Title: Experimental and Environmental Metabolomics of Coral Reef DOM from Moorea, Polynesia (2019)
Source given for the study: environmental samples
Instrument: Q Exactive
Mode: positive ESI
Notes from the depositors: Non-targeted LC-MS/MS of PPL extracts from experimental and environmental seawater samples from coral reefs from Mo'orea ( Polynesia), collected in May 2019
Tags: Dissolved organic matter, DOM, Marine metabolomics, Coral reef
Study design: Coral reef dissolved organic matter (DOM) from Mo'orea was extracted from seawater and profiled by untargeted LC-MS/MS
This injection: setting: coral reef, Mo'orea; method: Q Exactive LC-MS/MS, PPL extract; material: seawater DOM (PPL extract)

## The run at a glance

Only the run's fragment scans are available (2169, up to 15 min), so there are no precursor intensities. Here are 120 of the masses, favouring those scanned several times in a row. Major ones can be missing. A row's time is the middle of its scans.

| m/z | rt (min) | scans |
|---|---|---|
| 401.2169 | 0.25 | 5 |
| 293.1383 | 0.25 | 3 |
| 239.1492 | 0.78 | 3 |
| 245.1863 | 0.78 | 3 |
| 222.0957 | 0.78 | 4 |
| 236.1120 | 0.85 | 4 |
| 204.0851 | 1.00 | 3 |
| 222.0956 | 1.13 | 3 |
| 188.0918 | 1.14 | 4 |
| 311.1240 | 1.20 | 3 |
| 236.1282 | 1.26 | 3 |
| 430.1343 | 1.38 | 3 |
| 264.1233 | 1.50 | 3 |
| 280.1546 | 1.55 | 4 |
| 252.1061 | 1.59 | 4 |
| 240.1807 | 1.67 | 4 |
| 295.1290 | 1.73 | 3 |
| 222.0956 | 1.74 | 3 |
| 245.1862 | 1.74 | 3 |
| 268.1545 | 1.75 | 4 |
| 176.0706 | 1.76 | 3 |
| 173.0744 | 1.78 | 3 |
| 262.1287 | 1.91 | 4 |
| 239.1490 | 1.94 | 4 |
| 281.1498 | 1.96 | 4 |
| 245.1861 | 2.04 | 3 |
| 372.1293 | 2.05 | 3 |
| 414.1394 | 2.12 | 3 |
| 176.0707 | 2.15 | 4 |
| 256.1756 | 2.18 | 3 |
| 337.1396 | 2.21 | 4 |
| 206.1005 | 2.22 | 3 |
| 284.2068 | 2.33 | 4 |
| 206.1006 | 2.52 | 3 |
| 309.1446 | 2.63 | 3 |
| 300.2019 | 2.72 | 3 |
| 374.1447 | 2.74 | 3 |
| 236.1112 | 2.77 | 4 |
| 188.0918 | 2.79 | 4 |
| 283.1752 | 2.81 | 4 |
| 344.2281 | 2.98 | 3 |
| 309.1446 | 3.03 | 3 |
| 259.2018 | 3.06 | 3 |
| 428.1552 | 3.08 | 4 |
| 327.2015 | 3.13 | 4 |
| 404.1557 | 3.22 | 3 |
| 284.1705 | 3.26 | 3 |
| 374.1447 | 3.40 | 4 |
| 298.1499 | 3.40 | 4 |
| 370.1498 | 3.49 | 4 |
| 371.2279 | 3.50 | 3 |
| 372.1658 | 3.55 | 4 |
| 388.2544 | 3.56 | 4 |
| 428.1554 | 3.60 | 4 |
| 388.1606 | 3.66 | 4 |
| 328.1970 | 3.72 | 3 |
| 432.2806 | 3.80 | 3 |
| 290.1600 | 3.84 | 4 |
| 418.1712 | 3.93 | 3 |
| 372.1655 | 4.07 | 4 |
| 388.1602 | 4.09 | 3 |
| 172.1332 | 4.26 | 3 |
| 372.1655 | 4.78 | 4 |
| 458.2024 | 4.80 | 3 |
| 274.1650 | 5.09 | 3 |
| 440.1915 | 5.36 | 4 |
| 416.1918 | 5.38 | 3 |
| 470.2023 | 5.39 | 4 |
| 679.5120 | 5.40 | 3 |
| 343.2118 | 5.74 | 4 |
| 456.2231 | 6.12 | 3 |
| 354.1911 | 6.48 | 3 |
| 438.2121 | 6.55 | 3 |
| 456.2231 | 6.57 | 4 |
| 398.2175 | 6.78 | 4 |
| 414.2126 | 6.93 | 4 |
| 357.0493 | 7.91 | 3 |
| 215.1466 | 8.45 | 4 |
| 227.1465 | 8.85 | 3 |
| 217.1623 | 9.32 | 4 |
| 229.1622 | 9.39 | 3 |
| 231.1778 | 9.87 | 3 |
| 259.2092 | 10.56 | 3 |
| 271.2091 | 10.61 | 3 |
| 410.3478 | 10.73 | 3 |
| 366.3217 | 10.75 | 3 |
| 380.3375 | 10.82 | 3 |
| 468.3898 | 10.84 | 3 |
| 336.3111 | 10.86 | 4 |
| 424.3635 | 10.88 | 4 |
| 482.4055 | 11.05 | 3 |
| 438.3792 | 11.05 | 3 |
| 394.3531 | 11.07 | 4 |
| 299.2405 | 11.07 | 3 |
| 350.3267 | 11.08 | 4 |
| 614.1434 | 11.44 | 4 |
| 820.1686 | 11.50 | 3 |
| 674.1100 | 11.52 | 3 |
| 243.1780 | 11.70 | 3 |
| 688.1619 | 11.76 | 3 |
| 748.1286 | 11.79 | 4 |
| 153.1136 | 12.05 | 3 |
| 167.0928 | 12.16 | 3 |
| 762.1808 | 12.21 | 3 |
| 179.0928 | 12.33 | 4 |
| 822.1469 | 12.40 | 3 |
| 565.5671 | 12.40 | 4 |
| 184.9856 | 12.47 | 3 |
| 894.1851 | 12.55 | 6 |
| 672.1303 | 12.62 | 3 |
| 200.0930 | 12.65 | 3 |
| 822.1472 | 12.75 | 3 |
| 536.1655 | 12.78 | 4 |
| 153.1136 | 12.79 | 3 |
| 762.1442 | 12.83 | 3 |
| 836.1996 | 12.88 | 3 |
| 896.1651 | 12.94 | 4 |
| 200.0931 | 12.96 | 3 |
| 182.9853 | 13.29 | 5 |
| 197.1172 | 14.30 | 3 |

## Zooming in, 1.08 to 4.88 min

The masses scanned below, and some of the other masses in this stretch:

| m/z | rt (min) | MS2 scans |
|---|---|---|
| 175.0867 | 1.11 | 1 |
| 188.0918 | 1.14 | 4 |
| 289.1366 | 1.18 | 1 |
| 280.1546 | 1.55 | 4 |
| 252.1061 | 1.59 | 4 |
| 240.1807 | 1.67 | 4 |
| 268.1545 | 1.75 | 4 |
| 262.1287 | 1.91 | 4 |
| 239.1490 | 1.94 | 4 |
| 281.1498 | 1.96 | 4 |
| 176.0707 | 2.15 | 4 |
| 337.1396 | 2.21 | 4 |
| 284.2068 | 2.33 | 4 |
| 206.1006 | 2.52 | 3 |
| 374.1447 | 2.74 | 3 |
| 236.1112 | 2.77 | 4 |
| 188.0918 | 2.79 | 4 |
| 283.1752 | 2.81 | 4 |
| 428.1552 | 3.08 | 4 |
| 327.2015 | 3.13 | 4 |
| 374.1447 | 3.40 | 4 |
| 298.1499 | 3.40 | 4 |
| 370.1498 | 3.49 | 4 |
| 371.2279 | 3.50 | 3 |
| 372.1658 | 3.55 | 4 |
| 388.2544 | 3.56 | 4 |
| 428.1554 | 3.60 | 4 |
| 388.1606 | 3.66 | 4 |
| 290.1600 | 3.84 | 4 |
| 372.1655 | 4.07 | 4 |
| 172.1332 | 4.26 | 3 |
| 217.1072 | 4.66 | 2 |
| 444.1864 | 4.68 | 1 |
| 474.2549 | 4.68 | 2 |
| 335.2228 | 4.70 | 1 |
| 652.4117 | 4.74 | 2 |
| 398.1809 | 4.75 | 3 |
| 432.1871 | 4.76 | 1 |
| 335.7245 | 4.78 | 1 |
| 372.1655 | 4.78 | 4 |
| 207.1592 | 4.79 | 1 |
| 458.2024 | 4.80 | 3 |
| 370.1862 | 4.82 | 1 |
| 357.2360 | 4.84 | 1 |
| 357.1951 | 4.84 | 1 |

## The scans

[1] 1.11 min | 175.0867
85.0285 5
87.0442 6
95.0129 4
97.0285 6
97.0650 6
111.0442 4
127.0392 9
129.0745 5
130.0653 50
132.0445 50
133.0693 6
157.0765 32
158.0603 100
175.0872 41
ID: Composition C10H11N2O+; not identified further.
Peaks: 97.0650 = C6H9O+ | 130.0653 = C9H8N+ | 132.0445 = C8H6NO+ | 157.0765 = C10H9N2+ | 158.0603 = C10H8NO+ | 175.0872 = C10H11N2O+ (precursor)

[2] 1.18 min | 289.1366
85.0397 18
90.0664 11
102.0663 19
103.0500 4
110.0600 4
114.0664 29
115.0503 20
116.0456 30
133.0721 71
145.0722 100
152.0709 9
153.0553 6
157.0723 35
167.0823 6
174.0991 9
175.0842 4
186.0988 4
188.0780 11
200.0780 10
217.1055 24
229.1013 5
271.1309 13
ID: Composition C8H17N8O4+; not identified further.
Peaks: 85.0397 = C3H5N2O+ | 102.0663 = C3H8N3O+ | 103.0500 = C3H7N2O2+ | 114.0664 = C4H8N3O+ | 115.0503 = C4H7N2O2+ | 116.0456 = C3H6N3O2+ | 145.0722 = C4H9N4O2+ | 157.0723 = C5H9N4O2+ | 174.0991 = C5H12N5O2+ | 186.0988 = C6H12N5O2+ | 188.0780 = C5H10N5O3+ | 200.0780 = C6H10N5O3+ | 217.1055 = C6H13N6O3+

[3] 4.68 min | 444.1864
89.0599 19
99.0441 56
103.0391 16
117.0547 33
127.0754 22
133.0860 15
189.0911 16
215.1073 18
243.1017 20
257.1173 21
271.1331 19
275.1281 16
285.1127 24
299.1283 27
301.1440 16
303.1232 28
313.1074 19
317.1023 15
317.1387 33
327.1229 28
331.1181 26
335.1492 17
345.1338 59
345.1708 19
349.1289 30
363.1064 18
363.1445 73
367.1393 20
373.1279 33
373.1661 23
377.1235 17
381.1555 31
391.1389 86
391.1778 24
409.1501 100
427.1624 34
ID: Ion C20H30NO10+, likely [M+NH4]+ of C20H26O10; structure open.
Peaks: 89.0599 = C4H9O2+ | 99.0441 = C5H7O2+ | 103.0391 = C4H7O3+ | 117.0547 = C5H9O3+ | 127.0754 = C7H11O2+ | 133.0860 = C6H13O3+ | 189.0911 = C12H13O2+ | 215.1073 = C14H15O2+ | 243.1017 = C15H15O3+ | 271.1331 = C17H19O3+ | 275.1281 = C16H19O4+ | 285.1127 = C17H17O4+ | 299.1283 = C18H19O4+ | 301.1440 = C18H21O4+ | 303.1232 = C17H19O5+ | 313.1074 = C18H17O5+ | 317.1023 = C17H17O6+ | 317.1387 = C18H21O5+ | 327.1229 = C19H19O5+ | 331.1181 = C18H19O6+ | 335.1492 = C18H23O6+ | 345.1338 = C19H21O6+ | 349.1289 = C18H21O7+ | 363.1064 = C18H19O8+ | 363.1445 = C19H23O7+ | 367.1393 = C18H23O8+ | 373.1279 = C20H21O7+ | 377.1235 = C19H21O8+ | 381.1555 = C19H25O8+ | 391.1389 = C20H23O8+ | 409.1501 = C20H25O9+

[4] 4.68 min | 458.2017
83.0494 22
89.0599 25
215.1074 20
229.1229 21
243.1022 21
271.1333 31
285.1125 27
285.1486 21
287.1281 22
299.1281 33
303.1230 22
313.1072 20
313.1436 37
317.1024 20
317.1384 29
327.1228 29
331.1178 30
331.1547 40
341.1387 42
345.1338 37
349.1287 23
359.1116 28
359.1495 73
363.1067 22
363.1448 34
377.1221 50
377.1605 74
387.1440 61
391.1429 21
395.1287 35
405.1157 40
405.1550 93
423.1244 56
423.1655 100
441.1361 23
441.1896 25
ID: Ion C21H32NO10+, likely [M+NH4]+ of C21H28O10; structure open.
Peaks: 83.0494 = C5H7O+ | 89.0599 = C4H9O2+ | 215.1074 = C14H15O2+ | 229.1229 = C15H17O2+ | 243.1022 = C15H15O3+ | 285.1486 = C18H21O3+ | 299.1281 = C18H19O4+ | 313.1072 = C18H17O5+ | 313.1436 = C19H21O4+ | 317.1384 = C18H21O5+ | 327.1228 = C19H19O5+ | 331.1178 = C18H19O6+ | 331.1547 = C19H23O5+ | 341.1387 = C20H21O5+ | 345.1338 = C19H21O6+ | 349.1287 = C18H21O7+ | 359.1116 = C19H19O7+ | 359.1495 = C20H23O6+ | 363.1067 = C18H19O8+ | 363.1448 = C19H23O7+ | 377.1221 = C19H21O8+ | 377.1605 = C20H25O7+ | 387.1440 = C21H23O7+ | 405.1550 = C21H25O8+ | 423.1655 = C21H27O9+

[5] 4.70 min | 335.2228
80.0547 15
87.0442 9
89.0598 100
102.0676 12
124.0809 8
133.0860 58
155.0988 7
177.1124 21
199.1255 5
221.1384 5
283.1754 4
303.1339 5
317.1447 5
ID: Ion C20H31O4+, likely [M+H]+ of C20H30O4; structure open.
Possible structures for C20H30O4 [M+H]+ (probability): Prostaglandin J2, CCCCCC(O)C=CC1C(=O)C=CC1CC=CCCCC(=O)O 28% | other 72%
Peaks: 87.0442 = C4H7O2+

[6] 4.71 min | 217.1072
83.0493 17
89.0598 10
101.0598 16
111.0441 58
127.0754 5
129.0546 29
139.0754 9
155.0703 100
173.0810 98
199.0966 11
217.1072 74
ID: Tentatively Lactone G (AA-DEG), O=C1CCCCC(=O)OCCOCCO1 or a related isomer (C10H16O5, [M+H]+).
Possible structures for C10H16O5 [M+H]+ (probability): Lactone G (AA-DEG), O=C1CCCCC(=O)OCCOCCO1 44% | other 56%
Peaks: 83.0493 = C5H7O+ | 89.0598 = C4H9O2+ | 101.0598 = C5H9O2+ | 111.0441 = C6H7O2+ | 127.0754 = C7H11O2+ | 129.0546 = C6H9O3+ | 139.0754 = C8H11O2+ | 155.0703 = C8H11O3+ | 173.0810 = C8H13O4+ | 199.0966 = C10H15O4+ | 217.1072 = C10H17O5+ (precursor)

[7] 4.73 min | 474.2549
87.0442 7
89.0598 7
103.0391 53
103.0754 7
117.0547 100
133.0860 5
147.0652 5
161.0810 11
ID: Likely COC(=O)COCCOCCOCCOCCOCCOCCOCCOCC(=O)O (C19H36O12, [M+NH4]+). Class: Carboxylic acids and derivatives.
Possible structures for C19H36O12 [M+NH4]+ (probability): COC(=O)COCCOCCOCCOCCOCCOCCOCCOCC(=O)O 72% | other 28%
Peaks: 87.0442 = C4H7O2+ | 89.0598 = C4H9O2+ | 103.0391 = C4H7O3+ | 103.0754 = C5H11O2+ | 117.0547 = C5H9O3+ (*CCOCC(=O)OC) | 133.0860 = C6H13O3+ | 147.0652 = C6H11O4+ | 161.0810 = C7H13O4+ (*CCOCCOCC(=O)OC)

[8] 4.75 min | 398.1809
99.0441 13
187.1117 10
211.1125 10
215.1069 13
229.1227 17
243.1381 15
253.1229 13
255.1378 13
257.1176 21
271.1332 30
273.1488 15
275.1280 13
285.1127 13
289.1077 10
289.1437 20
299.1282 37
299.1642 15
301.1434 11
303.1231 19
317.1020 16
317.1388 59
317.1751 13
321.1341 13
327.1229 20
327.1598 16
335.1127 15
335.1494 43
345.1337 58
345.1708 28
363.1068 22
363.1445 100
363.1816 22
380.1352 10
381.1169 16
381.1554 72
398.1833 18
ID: Composition C19H28NO8+; not identified further.
Peaks: 99.0441 = C5H7O2+ | 187.1117 = C13H15O+ | 211.1125 = C15H15O+ | 215.1069 = C14H15O2+ | 229.1227 = C15H17O2+ | 243.1381 = C16H19O2+ | 253.1229 = C17H17O2+ | 255.1378 = C17H19O2+ | 257.1176 = C16H17O3+ | 271.1332 = C17H19O3+ | 273.1488 = C17H21O3+ | 275.1280 = C16H19O4+ | 285.1127 = C17H17O4+ | 289.1077 = C16H17O5+ | 289.1437 = C17H21O4+ | 299.1282 = C18H19O4+ | 301.1434 = C18H21O4+ | 303.1231 = C17H19O5+ | 317.1020 = C17H17O6+ | 317.1388 = C18H21O5+ | 321.1341 = C17H21O6+ | 327.1229 = C19H19O5+ | 335.1127 = C17H19O7+ | 335.1494 = C18H23O6+ | 345.1337 = C19H21O6+ | 363.1445 = C19H23O7+ | 381.1554 = C19H25O8+ | 398.1833 = C19H28NO8+ (precursor)

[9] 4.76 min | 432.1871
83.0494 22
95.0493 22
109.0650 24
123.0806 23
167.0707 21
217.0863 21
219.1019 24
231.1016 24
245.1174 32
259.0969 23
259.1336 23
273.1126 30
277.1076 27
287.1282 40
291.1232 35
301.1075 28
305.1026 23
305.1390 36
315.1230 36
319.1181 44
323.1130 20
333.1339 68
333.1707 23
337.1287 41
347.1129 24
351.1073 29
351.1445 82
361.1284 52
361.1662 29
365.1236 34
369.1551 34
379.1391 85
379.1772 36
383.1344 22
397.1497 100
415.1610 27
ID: Ion C19H30NO10+, likely [M+NH4]+ of C19H26O10; structure open.
Peaks: 83.0494 = C5H7O+ | 95.0493 = C6H7O+ | 109.0650 = C7H9O+ | 123.0806 = C8H11O+ | 167.0707 = C9H11O3+ | 217.0863 = C13H13O3+ | 219.1019 = C13H15O3+ | 231.1016 = C14H15O3+ | 259.1336 = C16H19O3+ | 273.1126 = C16H17O4+ | 287.1282 = C17H19O4+ | 291.1232 = C16H19O5+ | 301.1075 = C17H17O5+ | 305.1026 = C16H17O6+ | 305.1390 = C17H21O5+ | 315.1230 = C18H19O5+ | 319.1181 = C17H19O6+ | 323.1130 = C16H19O7+ | 333.1339 = C18H21O6+ | 337.1287 = C17H21O7+ | 347.1129 = C18H19O7+ | 351.1073 = C17H19O8+ | 351.1445 = C18H23O7+ | 361.1284 = C19H21O7+ | 365.1236 = C18H21O8+ | 369.1551 = C18H25O8+ | 379.1391 = C19H23O8+ | 383.1344 = C18H23O9+ | 397.1497 = C19H25O9+ | 415.1610 = C19H27O10+

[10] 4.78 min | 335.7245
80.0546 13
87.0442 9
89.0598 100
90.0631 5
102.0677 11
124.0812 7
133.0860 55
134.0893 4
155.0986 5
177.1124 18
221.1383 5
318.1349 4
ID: By mass alone: 133.0860 C6H13O3+, 89.0598 C4H9O2+, 87.0442 C4H7O2+. Often a marker: 133.0860 (polyethylene glycol unit), 89.0598 (polyethylene glycol unit); isomers are possible. No formula scored well. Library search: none.

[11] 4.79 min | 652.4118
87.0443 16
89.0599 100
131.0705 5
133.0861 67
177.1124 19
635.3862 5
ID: Level 3: C28H58O15 | [M+NH4]+ | HO-PEG14-OH or isomer | OCCOCCOCCOCCOCCOCCOCCOCCOCCOCCOCCOCCOCCOCCO.
Peaks: 87.0443 = C4H7O2+ | 89.0599 = C4H9O2+ | 131.0705 = C6H11O3+ | 133.0861 = C6H13O3+ | 177.1124 = C8H17O4+ | 635.3862 = C28H59O15+

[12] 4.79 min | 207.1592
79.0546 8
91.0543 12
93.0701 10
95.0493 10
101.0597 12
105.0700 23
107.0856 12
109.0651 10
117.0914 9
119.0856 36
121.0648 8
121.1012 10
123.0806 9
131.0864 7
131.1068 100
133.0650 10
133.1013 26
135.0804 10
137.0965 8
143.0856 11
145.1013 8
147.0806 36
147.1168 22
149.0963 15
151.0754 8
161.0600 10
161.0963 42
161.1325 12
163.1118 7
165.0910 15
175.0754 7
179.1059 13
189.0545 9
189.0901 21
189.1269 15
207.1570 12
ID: Ion C10H23O4+, likely [M+H]+ of C10H22O4; structure open.

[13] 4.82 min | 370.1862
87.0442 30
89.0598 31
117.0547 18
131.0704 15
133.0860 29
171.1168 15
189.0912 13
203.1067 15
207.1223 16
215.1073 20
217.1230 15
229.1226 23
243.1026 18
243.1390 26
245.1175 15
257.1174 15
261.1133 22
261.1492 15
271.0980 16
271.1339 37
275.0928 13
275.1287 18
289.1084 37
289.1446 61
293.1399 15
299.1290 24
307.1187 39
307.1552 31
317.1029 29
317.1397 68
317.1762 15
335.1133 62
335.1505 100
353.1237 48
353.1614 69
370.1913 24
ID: Ion C18H28NO7+, likely [M+NH4]+ of C18H24O7; structure open.
Peaks: 87.0442 = C4H7O2+ | 89.0598 = C4H9O2+ | 117.0547 = C5H9O3+ | 131.0704 = C6H11O3+ | 133.0860 = C6H13O3+ | 171.1168 = C13H15+ | 189.0912 = C12H13O2+ | 203.1067 = C13H15O2+ | 207.1223 = C9H19O5+ | 217.1230 = C14H17O2+ | 229.1226 = C15H17O2+ | 243.1026 = C15H15O3+ | 243.1390 = C16H19O2+ | 245.1175 = C15H17O3+ | 257.1174 = C16H17O3+ | 261.1133 = C15H17O4+ | 261.1492 = C16H21O3+ | 271.1339 = C17H19O3+ | 275.1287 = C16H19O4+ | 289.1084 = C16H17O5+ | 289.1446 = C17H21O4+ | 299.1290 = C18H19O4+ | 307.1187 = C16H19O6+ | 307.1552 = C17H23O5+ | 317.1397 = C18H21O5+ | 335.1505 = C18H23O6+

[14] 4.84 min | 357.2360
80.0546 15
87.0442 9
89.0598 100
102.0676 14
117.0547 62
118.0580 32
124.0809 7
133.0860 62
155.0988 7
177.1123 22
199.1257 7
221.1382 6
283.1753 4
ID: By mass alone: 133.0860 C6H13O3+, 117.0547 C5H9O3+, 89.0598 C4H9O2+, 87.0442 C4H7O2+. Often a marker: 133.0860 (polyethylene glycol unit), 89.0598 (polyethylene glycol unit); isomers are possible. No formula scored well. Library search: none.

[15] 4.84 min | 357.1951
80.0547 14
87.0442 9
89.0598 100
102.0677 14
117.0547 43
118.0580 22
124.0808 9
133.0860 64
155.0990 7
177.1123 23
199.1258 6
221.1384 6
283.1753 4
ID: Tentative composition C14H30NO9+. What was isolated is the M+1 isotope of that ion.

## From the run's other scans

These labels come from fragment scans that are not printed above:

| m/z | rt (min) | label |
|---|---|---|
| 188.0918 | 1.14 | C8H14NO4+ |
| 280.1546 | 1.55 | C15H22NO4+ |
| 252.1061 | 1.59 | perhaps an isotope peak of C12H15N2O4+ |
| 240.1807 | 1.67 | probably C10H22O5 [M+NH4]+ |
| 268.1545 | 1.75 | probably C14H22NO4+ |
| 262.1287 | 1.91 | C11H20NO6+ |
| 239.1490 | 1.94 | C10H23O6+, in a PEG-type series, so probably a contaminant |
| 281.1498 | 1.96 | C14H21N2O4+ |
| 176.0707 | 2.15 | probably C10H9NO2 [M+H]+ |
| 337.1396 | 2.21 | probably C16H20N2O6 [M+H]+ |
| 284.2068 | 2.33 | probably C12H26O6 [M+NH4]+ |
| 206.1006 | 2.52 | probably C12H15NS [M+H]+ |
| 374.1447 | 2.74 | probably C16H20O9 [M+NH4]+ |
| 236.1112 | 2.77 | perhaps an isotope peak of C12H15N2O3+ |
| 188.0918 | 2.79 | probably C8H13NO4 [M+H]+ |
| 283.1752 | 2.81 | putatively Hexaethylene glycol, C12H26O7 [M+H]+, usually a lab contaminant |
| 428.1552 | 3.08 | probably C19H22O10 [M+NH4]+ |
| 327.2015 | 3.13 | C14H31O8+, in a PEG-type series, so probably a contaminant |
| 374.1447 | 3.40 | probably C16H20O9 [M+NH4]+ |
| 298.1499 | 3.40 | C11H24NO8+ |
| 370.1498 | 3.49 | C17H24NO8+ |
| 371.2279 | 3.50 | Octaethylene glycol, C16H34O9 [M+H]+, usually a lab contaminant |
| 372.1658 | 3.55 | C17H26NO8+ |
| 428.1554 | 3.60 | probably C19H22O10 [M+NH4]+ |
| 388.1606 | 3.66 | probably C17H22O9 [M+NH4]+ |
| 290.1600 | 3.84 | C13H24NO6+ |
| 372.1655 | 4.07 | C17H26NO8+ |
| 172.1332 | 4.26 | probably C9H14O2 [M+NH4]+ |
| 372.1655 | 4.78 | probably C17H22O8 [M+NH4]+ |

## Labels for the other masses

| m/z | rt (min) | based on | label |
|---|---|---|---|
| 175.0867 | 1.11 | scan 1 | C10H11N2O+ |
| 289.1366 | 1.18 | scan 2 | C8H17N8O4+ |
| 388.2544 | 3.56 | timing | probably [M+NH4]+ of the molecule that gives 371.2279 (Octaethylene glycol), usually a lab contaminant |
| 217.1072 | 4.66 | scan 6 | tentatively Lactone G (AA-DEG) or an isomer, C10H16O5 [M+H]+, usually a lab contaminant |
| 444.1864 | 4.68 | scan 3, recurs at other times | probably C20H26O10 [M+NH4]+ (perhaps background, or a peak's tail) |
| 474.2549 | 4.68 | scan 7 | likely COC(=O)COCCOCCOCCOCCOCCOCCOCCOCC(=O)O, C19H36O12 [M+NH4]+, usually a lab contaminant |
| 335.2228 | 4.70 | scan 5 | probably C20H30O4 [M+H]+, in a PEG-type series, so probably a contaminant |
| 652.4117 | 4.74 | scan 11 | tentatively HO-PEG14-OH or an isomer, C28H58O15 [M+NH4]+, usually a lab contaminant |
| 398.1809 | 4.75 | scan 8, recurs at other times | C19H28NO8+ (perhaps background, or a peak's tail) |
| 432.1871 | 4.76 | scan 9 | probably C19H26O10 [M+NH4]+ |
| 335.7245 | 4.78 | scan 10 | unlabelled |
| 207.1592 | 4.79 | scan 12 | probably C10H22O4 [M+H]+ |
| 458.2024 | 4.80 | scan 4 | probably C21H28O10 [M+NH4]+ |
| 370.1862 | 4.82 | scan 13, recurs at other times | probably C18H24O7 [M+NH4]+ (perhaps background, or a peak's tail) |
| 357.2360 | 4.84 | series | likely a PEG-type polymer or detergent, one of a series with steps of C2H4O |
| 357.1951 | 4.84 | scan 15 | perhaps an isotope peak of C14H30NO9+ |

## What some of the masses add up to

- At 3.50 min, 2 masses probably come from one molecule, Octaethylene glycol (C16H34O9), usually a lab contaminant: 371.2279 [M+H]+ and 388.2544 [M+NH4]+.